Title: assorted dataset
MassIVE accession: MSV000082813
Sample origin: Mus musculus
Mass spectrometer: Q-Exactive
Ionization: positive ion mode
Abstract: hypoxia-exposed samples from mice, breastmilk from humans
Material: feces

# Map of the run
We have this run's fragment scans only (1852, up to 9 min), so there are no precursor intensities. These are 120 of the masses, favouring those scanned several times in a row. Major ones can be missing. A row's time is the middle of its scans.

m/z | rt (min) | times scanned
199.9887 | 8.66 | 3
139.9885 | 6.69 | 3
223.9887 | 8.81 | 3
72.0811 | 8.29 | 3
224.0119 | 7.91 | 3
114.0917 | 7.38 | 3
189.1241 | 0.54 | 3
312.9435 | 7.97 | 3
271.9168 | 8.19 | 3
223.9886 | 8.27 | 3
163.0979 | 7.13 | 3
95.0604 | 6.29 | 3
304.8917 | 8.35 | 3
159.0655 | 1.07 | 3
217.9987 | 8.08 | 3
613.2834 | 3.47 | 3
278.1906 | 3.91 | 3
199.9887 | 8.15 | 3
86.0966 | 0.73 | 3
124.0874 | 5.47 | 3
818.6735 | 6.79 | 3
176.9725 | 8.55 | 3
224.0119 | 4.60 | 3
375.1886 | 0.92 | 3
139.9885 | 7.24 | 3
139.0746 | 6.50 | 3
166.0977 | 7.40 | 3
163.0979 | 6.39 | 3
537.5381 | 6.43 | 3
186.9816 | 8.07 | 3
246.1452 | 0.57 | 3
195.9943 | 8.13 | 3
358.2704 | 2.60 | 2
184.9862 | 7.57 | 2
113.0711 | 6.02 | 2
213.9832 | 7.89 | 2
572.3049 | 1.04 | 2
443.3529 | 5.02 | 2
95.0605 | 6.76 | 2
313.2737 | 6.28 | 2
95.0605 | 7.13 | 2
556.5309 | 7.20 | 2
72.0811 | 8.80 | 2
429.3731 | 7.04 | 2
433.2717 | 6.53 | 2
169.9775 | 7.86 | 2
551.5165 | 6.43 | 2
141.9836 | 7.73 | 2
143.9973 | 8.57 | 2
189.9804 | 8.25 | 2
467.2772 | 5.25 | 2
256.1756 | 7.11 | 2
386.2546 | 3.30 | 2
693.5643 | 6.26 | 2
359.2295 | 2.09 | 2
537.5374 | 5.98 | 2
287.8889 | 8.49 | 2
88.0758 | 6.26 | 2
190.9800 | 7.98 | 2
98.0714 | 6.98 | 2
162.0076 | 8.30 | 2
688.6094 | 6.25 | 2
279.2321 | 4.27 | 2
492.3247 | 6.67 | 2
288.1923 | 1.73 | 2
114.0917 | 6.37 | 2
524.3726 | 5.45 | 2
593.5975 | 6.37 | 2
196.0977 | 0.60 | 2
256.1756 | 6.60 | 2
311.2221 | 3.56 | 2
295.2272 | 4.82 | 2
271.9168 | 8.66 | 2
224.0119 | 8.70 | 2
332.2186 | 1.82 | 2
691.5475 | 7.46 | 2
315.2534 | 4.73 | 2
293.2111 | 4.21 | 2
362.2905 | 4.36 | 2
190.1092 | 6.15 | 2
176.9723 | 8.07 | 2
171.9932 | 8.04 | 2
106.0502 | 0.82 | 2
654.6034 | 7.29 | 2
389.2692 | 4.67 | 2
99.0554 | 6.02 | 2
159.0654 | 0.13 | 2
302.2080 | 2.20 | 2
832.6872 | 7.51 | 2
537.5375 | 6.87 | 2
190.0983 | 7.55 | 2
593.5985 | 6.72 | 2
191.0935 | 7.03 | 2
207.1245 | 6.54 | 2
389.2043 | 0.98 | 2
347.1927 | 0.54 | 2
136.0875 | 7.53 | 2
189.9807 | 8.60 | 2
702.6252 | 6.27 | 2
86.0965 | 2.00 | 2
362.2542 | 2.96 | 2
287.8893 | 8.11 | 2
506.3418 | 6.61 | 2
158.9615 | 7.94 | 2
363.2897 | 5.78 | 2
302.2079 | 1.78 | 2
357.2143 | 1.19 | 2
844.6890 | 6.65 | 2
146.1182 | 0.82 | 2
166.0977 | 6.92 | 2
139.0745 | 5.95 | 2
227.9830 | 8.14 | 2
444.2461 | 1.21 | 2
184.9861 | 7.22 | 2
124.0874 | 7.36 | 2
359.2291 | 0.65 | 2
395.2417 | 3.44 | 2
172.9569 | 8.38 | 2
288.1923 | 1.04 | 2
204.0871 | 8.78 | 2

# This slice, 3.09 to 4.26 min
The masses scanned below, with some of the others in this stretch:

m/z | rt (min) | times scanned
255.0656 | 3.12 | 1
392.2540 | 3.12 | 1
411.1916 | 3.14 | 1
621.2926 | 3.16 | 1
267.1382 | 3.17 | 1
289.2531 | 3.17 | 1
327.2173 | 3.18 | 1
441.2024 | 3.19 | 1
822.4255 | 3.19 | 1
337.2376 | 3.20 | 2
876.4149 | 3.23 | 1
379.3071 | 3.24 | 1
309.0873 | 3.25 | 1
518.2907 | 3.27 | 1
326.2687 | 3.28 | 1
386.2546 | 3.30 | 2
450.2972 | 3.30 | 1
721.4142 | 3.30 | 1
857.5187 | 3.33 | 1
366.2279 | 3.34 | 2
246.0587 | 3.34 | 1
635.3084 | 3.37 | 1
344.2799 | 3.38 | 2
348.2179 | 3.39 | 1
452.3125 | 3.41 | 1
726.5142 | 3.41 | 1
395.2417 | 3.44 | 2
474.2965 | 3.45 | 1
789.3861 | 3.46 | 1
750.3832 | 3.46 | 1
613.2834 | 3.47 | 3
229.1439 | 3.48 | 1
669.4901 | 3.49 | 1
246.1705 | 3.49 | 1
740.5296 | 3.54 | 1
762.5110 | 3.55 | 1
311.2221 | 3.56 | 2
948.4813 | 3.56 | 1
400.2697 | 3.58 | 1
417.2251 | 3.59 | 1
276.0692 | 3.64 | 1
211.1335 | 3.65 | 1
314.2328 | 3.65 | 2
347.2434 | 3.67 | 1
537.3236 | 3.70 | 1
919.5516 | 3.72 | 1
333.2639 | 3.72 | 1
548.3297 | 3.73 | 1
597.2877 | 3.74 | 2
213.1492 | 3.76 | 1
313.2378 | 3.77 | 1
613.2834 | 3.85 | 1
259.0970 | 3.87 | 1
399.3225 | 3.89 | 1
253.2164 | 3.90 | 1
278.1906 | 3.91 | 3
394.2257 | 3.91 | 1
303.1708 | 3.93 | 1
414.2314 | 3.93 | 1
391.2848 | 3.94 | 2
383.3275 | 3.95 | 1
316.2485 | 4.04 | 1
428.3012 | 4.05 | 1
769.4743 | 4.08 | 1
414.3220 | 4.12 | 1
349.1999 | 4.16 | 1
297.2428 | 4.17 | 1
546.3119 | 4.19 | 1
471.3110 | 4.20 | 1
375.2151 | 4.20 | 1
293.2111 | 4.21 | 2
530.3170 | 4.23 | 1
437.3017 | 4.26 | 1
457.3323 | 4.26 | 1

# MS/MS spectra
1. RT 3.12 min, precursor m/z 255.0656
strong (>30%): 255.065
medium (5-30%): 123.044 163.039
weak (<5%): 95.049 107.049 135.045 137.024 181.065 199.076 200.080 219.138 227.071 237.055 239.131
Level 3: related to the [M+H]+ ion of Dihydrodaidzein, O=C1c2ccc(O)cc2OCC1c1ccc(O)cc1, with -H2 (-2.0157 Da). Formula C15H10O4, [M+H]+. Treat the relationship as a lead only.
Fragment ions: 107.049 C7H7O+ (loss of C8H4O3) | 123.044 C7H7O2+ (loss of C8H4O2) | 135.045 C8H7O2+ (loss of C7H4O2) | 137.024 C7H5O3+ (loss of C8H6O) | 163.039 C9H7O3+ (loss of C6H4O) | 181.065 C13H9O+ (loss of C2H2O3) | 199.076 C13H11O2+ (loss of C2O2) | 227.071 C14H11O3+ (loss of CO) | 237.055 C15H9O3+ (loss of H2O) | 255.065 precursor

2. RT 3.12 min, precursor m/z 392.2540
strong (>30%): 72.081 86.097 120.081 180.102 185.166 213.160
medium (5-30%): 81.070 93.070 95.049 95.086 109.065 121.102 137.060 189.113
Ion C21H34N3O4+, likely [M+H]+ of C21H33N3O4; structure open.
Fragment ions: 72.081 C4H10N+ | 81.070 C6H9+ | 86.097 C5H12N+ | 93.070 C7H9+ | 95.049 C6H7O+ | 95.086 C7H11+ | 109.065 C7H9O+ | 120.081 C8H10N+ | 121.102 C9H13+ | 137.060 C8H9O2+ | 180.102 C10H14NO2+ | 185.166 C10H21N2O+ | 189.113 C9H17O4+ | 213.160 C11H21N2O2+ (loss of C10H13NO2)

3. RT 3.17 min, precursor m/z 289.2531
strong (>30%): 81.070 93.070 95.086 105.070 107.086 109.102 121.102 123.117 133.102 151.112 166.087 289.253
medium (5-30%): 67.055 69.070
The ion is best explained as C20H33O+.
Fragment ions: 67.055 C5H7+ | 69.070 C5H9+ | 81.070 C6H9+ | 93.070 C7H9+ (loss of C13H24O) | 95.086 C7H11+ (loss of C13H22O) | 105.070 C8H9+ (loss of C12H24O) | 107.086 C8H11+ (loss of C12H22O) | 109.102 C8H13+ (loss of C12H20O) | 121.102 C9H13+ (loss of C11H20O) | 123.117 C9H15+ (loss of C11H18O) | 133.102 C10H13+ (loss of C10H20O) | 151.112 C10H15O+ (loss of C10H18) | 289.253 precursor

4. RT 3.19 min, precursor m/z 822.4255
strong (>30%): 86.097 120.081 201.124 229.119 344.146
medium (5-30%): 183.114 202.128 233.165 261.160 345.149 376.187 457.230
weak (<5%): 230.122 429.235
Ion C38H60N7O13+, likely [M+H]+ of C38H59N7O13; structure open. Class: Polypeptides.
Fragment ions: 86.097 C5H12N+ | 120.081 C8H10N+ | 183.114 C9H15N2O2+ | 201.124 C9H17N2O3+ | 229.119 C10H17N2O4+ | 233.165 C14H21N2O+ | 261.160 C15H21N2O2+ | 376.187 C19H26N3O5+

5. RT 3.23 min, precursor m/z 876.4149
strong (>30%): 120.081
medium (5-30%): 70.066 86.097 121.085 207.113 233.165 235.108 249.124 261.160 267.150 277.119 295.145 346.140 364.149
The ion is C44H58N7O12+.
Fragment ions: 70.066 C4H8N+ | 86.097 C5H12N+ | 120.081 C8H10N+ | 207.113 C11H15N2O2+ | 233.165 C14H21N2O+ | 235.108 C12H15N2O3+ | 249.124 C13H17N2O3+ | 261.160 C15H21N2O2+ | 267.150 C17H19N2O+ | 277.119 C14H17N2O4+ | 295.145 C18H19N2O2+ | 346.140 C17H20N3O5+

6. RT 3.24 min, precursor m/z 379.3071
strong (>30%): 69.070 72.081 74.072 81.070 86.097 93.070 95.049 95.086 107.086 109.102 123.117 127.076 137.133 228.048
Fragments with one fitting formula: 137.133 C10H17+, 127.076 C7H11O2+, 123.117 C9H15+, 109.102 C8H13+, 107.086 C8H11+, 95.086 C7H11+, 95.049 C6H7O+, 93.070 C7H9+, 86.097 C5H12N+, 81.070 C6H9+, 74.072 C2H8N3+, 72.081 C4H10N+, 69.070 C5H9+. Often a marker: 86.097 (leucine or isoleucine immonium); isomers are possible. Candidate ion formulas, none certain: C21H39N4O2+ 0.37.

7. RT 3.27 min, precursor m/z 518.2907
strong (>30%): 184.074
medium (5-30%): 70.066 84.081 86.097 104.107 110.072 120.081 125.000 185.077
Fragments with one fitting formula: 120.081 C8H10N+, 110.072 C5H8N3+, 104.107 C5H14NO+, 86.097 C5H12N+, 84.081 C5H10N+, 70.066 C4H8N+. Often a marker: 104.107 (choline); isomers are possible.

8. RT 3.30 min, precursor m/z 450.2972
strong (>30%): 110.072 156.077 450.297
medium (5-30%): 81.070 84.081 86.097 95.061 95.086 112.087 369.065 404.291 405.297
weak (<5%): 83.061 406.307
Level 3: related to FA 18:2 amide of histidine, with +O2 (+31.9898 Da). That gives C24H39N3O5 ([M+H]+). The scaffold is a hypothesis.
Fragment ions: 81.070 C6H9+ | 83.061 C4H7N2+ | 95.061 C5H7N2+ | 95.086 C7H11+ | 110.072 C5H8N3+ | 112.087 C5H10N3+ | 156.077 C6H10N3O2+ | 404.291 C23H38N3O3+ (loss of CH2O2) | 450.297 precursor

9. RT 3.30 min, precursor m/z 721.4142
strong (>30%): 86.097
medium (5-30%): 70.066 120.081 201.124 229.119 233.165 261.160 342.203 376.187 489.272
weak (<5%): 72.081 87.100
Ion formula probably C35H57N6O10+.
Fragment ions: 70.066 C4H8N+ | 72.081 C4H10N+ | 86.097 C5H12N+ | 120.081 C8H10N+ | 201.124 C9H17N2O3+ | 229.119 C10H17N2O4+ | 233.165 C14H21N2O+ | 261.160 C15H21N2O2+ | 342.203 C16H28N3O5+ | 376.187 C19H26N3O5+

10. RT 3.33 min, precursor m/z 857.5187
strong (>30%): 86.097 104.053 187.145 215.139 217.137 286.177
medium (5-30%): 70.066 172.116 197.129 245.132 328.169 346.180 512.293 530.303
Ion formula probably C40H73N8O10S+.
Fragment ions: 70.066 C4H8N+ | 86.097 C5H12N+ | 104.053 C4H10NS+ | 172.116 C9H18NS+ | 187.145 C9H19N2O2+ | 215.139 C10H19N2O3+ | 217.137 C10H21N2OS+ | 286.177 C13H24N3O4+

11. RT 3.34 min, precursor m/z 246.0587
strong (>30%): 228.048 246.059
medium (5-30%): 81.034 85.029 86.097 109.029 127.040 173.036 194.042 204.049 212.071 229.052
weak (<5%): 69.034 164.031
Ion C13H12NO2S+, likely [M+H]+ of C13H11NO2S; structure open.
Fragment ions: 69.034 C4H5O+ (loss of C9H7NOS) | 81.034 C5H5O+ (loss of C8H7NOS) | 85.029 C4H5O2+ (loss of C9H7NS) | 109.029 C6H5O2+ (loss of C7H7NS) | 204.049 C11H10NOS+ (loss of C2H2O) | 212.071 C13H10NO2+ (loss of H2S) | 228.048 C13H10NOS+ (loss of H2O) | 246.059 precursor

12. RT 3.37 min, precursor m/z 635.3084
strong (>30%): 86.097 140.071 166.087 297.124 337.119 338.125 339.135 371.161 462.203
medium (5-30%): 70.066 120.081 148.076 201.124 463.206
Ion C34H43N4O8+, likely [M+H]+ of C34H42N4O8; structure open. Class: Tetrapyrroles and derivatives.
Fragment ions: 70.066 C4H8N+ | 86.097 C5H12N+ | 120.081 C8H10N+ | 140.071 C7H10NO2+ | 148.076 C9H10NO+ | 166.087 C9H12NO2+ | 201.124 C9H17N2O3+ | 297.124 C17H17N2O3+ | 337.119 C19H17N2O4+ | 339.135 C19H19N2O4+ | 371.161 C20H23N2O5+ | 462.203 C26H28N3O5+ (loss of C8H15NO3)
Structure candidates for C34H42N4O8 [M+H]+, most likely first: CCC1=C(C)C(Cc2[nH]c(C3c4[nH]c(CC5NC(=O)C(C)=C5CCO)c(C)c4C(=O)C3C(=O)OC)c(CCC(=O)O)c2C)NC1=O (in silico), p=12% | none of these, p=88%

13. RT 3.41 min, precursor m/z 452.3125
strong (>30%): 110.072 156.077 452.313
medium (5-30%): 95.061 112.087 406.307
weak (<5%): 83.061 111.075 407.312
Ion C24H42N3O5+, likely [M+H]+ of C24H41N3O5; structure open.
Fragment ions: 83.061 C4H7N2+ | 95.061 C5H7N2+ | 110.072 C5H8N3+ | 112.087 C5H10N3+ | 156.077 C6H10N3O2+ | 406.307 C23H40N3O3+ (loss of CH2O2) | 452.313 precursor
Structure candidates for C24H41N3O5 [M+H]+, most likely first: O=C(O)CCCCCCCCCCCCCCCCC(=O)NC(Cc1cnc[nH]1)C(=O)O (in silico), p=9% | O=C(CCCCCCCC1OC1CCCCCCCCO)NC(Cc1cnc[nH]1)C(=O)O (in silico), p=5% | none of these, p=86%

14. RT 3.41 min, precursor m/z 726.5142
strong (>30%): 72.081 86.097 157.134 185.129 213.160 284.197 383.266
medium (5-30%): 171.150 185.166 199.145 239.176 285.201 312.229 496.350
Ion C36H68N7O8+, likely [M+H]+ of C36H67N7O8; structure open. Class: Carboxylic acids and derivatives.
Fragment ions: 72.081 C4H10N+ | 86.097 C5H12N+ | 157.134 C8H17N2O+ | 171.150 C9H19N2O+ | 185.129 C9H17N2O2+ | 185.166 C10H21N2O+ | 199.145 C10H19N2O2+ | 213.160 C11H21N2O2+ | 239.176 C13H23N2O2+ | 284.197 C14H26N3O3+ | 312.229 C16H30N3O3+ | 496.350 C25H46N5O5+

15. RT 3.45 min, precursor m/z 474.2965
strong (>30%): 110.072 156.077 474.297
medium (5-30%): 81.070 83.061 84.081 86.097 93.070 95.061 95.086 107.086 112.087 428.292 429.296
The ion is C26H40N3O5+.
Fragment ions: 81.070 C6H9+ | 83.061 C4H7N2+ | 84.081 C5H10N+ | 86.097 C5H12N+ | 93.070 C7H9+ | 95.061 C5H7N2+ | 95.086 C7H11+ | 107.086 C8H11+ | 110.072 C5H8N3+ | 112.087 C5H10N3+ | 156.077 C6H10N3O2+ | 428.292 C25H38N3O3+ (loss of CH2O2) | 474.297 precursor

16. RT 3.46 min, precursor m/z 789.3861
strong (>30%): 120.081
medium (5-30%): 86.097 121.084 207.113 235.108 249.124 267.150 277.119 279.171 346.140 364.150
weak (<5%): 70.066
The ion is C41H53N6O10+. Class: Carboxylic acids and derivatives.
Fragment ions: 70.066 C4H8N+ | 86.097 C5H12N+ | 120.081 C8H10N+ | 207.113 C11H15N2O2+ | 235.108 C12H15N2O3+ | 249.124 C13H17N2O3+ | 267.150 C17H19N2O+ | 277.119 C14H17N2O4+ | 279.171 C15H23N2O3+ | 346.140 C17H20N3O5+

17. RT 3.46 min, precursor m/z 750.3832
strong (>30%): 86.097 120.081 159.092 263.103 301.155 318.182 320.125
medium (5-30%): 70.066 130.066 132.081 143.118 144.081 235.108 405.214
Ion C38H52N7O9+, likely [M+H]+ of C38H51N7O9; structure open. Class: Polypeptides.
Fragment ions: 70.066 C4H8N+ | 86.097 C5H12N+ | 120.081 C8H10N+ | 130.066 C9H8N+ | 132.081 C9H10N+ | 143.118 C7H15N2O+ | 144.081 C10H10N+ | 159.092 C10H11N2+ | 235.108 C12H15N2O3+ | 263.103 C13H15N2O4+ | 301.155 C17H21N2O3+ | 318.182 C17H24N3O3+ | 320.125 C15H18N3O5+

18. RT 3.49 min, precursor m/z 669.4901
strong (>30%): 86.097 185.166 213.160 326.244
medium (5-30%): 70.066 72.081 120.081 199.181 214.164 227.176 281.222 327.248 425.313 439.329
Tentatively CCC(C)C(NC(=O)C(CC(C)C)NC(=O)C(NC(=O)C(NC(=O)C(N)CC(C)C)C(C)C)C(C)C)C(=O)NC(CC(C)C)C(=O)O or a related isomer (C34H64N6O7, [M+H]+).
Fragment ions: 70.066 C4H8N+ | 72.081 C4H10N+ | 86.097 C5H12N+ | 120.081 C8H10N+ | 185.166 C10H21N2O+ | 199.181 C11H23N2O+ | 213.160 C11H21N2O2+ | 227.176 C12H23N2O2+ | 281.222 C16H29N2O2+ | 326.244 C17H32N3O3+ | 425.313 C22H41N4O4+ | 439.329 C23H43N4O4+

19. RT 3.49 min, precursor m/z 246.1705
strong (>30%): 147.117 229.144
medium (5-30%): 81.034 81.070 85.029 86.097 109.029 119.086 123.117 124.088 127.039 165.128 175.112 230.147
The ion is C12H24NO4+.
Fragment ions: 81.034 C5H5O+ | 81.070 C6H9+ (loss of C6H15NO4) | 85.029 C4H5O2+ (loss of C8H19NO2) | 109.029 C6H5O2+ | 119.086 C9H11+ | 123.117 C9H15+ (loss of C3H9NO4) | 127.039 C6H7O3+ | 147.117 C11H15+ | 165.128 C11H17O+ | 175.112 C12H15O+ | 229.144 C12H21O4+ (loss of NH3)

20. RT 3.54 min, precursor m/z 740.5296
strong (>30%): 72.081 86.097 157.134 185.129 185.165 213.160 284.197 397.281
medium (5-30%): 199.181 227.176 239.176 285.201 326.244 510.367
Ion C37H70N7O8+, likely [M+H]+ of C37H69N7O8; structure open. Class: Carboxylic acids and derivatives.
Fragment ions: 72.081 C4H10N+ | 86.097 C5H12N+ | 157.134 C8H17N2O+ | 185.129 C9H17N2O2+ | 185.165 C10H21N2O+ | 199.181 C11H23N2O+ | 213.160 C11H21N2O2+ | 227.176 C12H23N2O2+ | 239.176 C13H23N2O2+ | 284.197 C14H26N3O3+ | 326.244 C17H32N3O3+ | 510.367 C26H48N5O5+

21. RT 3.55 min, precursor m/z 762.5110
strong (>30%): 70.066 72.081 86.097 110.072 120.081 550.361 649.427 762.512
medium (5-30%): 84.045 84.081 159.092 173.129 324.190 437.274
Appears at about the same time as scan 20, and the two masses fit one molecule, C37H69N7O8, as [M+H]+ there and [M+Na]+ here. That would make the ion C37H69N7NaO8+.
Fragment ions: 70.066 C4H8N+ | 72.081 C4H10N+ | 84.045 C4H6NO+ | 84.081 C5H10N+ | 86.097 C5H12N+ | 110.072 C5H8N3+ | 120.081 C8H10N+ | 159.092 C10H11N2+ | 173.129 C8H17N2O2+ | 324.190 C14H27N3NaO4+ | 649.427 C31H58N6NaO7+ (loss of C6H11NO) | 762.512 precursor

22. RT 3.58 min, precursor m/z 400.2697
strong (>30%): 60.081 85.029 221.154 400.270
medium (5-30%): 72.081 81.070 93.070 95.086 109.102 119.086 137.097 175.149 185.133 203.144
CAR 14:2;O2, C21H37NO6, [M+H]+; acylcarnitine by its class-specific fragments.
Fragment ions: 60.081 C3H10N+ | 72.081 C4H10N+ | 81.070 C6H9+ | 85.029 C4H5O2+ | 93.070 C7H9+ | 95.086 C7H11+ | 109.102 C8H13+ | 119.086 C9H11+ | 137.097 C9H13O+ | 175.149 C13H19+ | 185.133 C14H17+ | 203.144 C14H19O+ | 221.154 C14H21O2+ (loss of C7H17NO4) | 400.270 precursor

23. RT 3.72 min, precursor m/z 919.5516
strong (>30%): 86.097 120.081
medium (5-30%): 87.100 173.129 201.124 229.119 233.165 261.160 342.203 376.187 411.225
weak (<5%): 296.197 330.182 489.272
Fragments with one fitting formula: 173.129 C8H17N2O2+, 120.081 C8H10N+, 86.097 C5H12N+. Often a marker: 120.081 (phenylalanine immonium), 86.097 (leucine or isoleucine immonium); isomers are possible.

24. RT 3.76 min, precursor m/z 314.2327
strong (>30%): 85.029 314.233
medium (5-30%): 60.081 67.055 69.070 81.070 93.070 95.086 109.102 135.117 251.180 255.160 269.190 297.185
Lipid: CAR 10:1 (C17H31NO4, [M+H]+).
Fragment ions: 60.081 C3H10N+ | 67.055 C5H7+ | 69.070 C5H9+ | 81.070 C6H9+ | 85.029 C4H5O2+ | 93.070 C7H9+ | 95.086 C7H11+ | 109.102 C8H13+ | 135.117 C10H15+ (loss of C7H17NO4) | 255.160 C14H23O4+ (loss of C3H9N) | 314.233 precursor

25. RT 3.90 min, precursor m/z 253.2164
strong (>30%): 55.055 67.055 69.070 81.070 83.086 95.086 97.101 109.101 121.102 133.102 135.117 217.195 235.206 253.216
Mass differences fit H2O to 235.206, 2 H2O to 217.195. Fragments with one fitting formula: 135.117 C10H15+, 121.102 C9H13+, 109.101 C8H13+, 97.101 C7H13+, 95.086 C7H11+, 83.086 C6H11+, 81.070 C6H9+, 69.070 C5H9+, 67.055 C5H7+, 55.055 C4H7+.

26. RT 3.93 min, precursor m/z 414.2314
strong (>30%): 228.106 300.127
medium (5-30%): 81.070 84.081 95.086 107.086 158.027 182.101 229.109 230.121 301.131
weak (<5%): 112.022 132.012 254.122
Candidate ion formulas, none certain: C21H36NO5S+ 0.81. If C21H36NO5S+: peaks explained: 300.127 C14H22NO4S+, 254.122 C13H20NO2S+, 230.121 C11H20NO2S+, 228.106 C11H18NO2S+, 182.101 C10H16NS+, 158.027 C6H8NO2S+, 132.012 C4H6NO2S+, 112.022 C5H6NS+, 107.086 C8H11+, 95.086 C7H11+, 84.081 C5H10N+, 81.070 C6H9+.

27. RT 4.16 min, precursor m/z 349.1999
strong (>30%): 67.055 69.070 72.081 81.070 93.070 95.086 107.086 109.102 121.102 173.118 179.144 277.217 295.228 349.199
Ion formula probably C18H30NaO5+.
Fragment ions: 67.055 C5H7+ | 69.070 C5H9+ | 81.070 C6H9+ | 93.070 C7H9+ | 95.086 C7H11+ | 107.086 C8H11+ | 109.102 C8H13+ | 121.102 C9H13+ | 173.118 C9H17O3+ (loss of C9H13NaO2) | 179.144 C12H19O+ (loss of C6H11NaO4) | 349.199 precursor

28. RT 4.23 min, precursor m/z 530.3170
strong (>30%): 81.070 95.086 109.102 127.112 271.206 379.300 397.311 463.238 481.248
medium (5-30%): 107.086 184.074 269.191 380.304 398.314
Fragments with one fitting formula: 127.112 C8H15O+, 109.102 C8H13+, 107.086 C8H11+, 95.086 C7H11+, 81.070 C6H9+.

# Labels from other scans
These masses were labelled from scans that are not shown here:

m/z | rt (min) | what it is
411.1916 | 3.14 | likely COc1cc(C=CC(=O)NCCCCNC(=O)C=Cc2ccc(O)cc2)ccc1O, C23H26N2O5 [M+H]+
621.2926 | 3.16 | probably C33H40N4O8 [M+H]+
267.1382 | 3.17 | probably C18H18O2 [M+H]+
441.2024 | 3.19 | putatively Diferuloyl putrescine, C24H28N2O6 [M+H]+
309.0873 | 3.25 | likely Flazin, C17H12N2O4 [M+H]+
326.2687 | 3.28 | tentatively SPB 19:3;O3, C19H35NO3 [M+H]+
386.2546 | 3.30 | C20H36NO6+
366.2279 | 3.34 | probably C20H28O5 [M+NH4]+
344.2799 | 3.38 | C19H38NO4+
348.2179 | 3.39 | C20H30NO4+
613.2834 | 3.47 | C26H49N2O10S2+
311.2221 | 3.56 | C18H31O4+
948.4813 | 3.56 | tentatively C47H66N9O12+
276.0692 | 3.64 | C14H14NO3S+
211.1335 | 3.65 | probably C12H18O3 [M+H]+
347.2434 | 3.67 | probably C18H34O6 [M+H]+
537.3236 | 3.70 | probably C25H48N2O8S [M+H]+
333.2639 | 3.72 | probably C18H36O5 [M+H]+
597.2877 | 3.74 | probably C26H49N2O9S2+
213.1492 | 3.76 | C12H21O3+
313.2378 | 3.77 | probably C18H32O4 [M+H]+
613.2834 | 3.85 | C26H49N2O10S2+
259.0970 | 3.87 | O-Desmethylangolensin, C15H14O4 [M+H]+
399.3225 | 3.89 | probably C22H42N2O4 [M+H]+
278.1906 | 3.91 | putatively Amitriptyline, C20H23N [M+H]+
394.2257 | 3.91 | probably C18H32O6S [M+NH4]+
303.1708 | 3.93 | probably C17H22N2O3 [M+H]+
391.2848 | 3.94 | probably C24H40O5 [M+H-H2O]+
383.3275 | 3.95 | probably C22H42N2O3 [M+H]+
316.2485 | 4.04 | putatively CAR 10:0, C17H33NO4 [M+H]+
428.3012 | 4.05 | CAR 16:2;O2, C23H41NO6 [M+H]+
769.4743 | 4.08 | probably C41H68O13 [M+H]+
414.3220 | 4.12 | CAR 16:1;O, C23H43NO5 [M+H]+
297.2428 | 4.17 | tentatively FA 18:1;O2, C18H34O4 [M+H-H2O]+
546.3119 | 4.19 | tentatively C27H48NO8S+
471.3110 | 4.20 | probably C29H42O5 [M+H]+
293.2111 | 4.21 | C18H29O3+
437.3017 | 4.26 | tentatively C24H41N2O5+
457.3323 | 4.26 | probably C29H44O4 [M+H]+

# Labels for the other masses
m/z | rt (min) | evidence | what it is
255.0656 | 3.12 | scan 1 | probably C15H10O4 [M+H]+
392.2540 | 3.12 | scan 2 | probably C21H33N3O4 [M+H]+
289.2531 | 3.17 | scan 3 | C20H33O+
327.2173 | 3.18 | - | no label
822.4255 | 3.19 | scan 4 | probably C38H59N7O13 [M+H]+
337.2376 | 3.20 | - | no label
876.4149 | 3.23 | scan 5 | C44H58N7O12+
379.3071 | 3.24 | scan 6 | no label
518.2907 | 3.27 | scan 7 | no label
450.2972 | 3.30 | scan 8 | probably C24H39N3O5 [M+H]+
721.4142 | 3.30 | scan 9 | tentatively C35H57N6O10+
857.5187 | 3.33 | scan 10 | tentatively C40H73N8O10S+
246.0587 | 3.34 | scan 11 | probably C13H11NO2S [M+H]+
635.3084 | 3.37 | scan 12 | probably C34H42N4O8 [M+H]+
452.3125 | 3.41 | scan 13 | probably C24H41N3O5 [M+H]+
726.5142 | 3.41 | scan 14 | probably C36H67N7O8 [M+H]+
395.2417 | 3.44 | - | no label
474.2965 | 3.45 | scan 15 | C26H40N3O5+
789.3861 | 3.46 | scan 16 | C41H53N6O10+
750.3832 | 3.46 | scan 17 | probably C38H51N7O9 [M+H]+
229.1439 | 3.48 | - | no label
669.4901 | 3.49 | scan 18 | tentatively CCC(C)C(NC(=O)C(CC(C)C)NC(=O)C(NC(=O)C(NC(=O)C(N)CC(C)C)C(C)C)C(C)C)C(=O)NC(CC(C)C)C(=O)O or an isomer, C34H64N6O7 [M+H]+
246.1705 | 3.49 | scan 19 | C12H24NO4+
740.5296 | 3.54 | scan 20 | probably C37H69N7O8 [M+H]+
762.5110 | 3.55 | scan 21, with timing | probably [M+Na]+ of the molecule that gives 740.5296 (C37H69N7O8)
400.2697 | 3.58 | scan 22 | CAR 14:2;O2, C21H37NO6 [M+H]+
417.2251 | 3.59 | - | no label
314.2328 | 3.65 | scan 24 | CAR 10:1, C17H31NO4 [M+H]+
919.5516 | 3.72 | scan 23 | no label
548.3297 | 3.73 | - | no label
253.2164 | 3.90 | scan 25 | no label
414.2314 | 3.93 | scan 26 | no label
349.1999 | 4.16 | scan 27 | tentatively C18H30NaO5+
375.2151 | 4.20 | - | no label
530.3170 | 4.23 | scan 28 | no label

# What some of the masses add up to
- At 3.54 min, 2 masses probably come from one molecule, C37H69N7O8: 740.5296 [M+H]+ and 762.5110 [M+Na]+.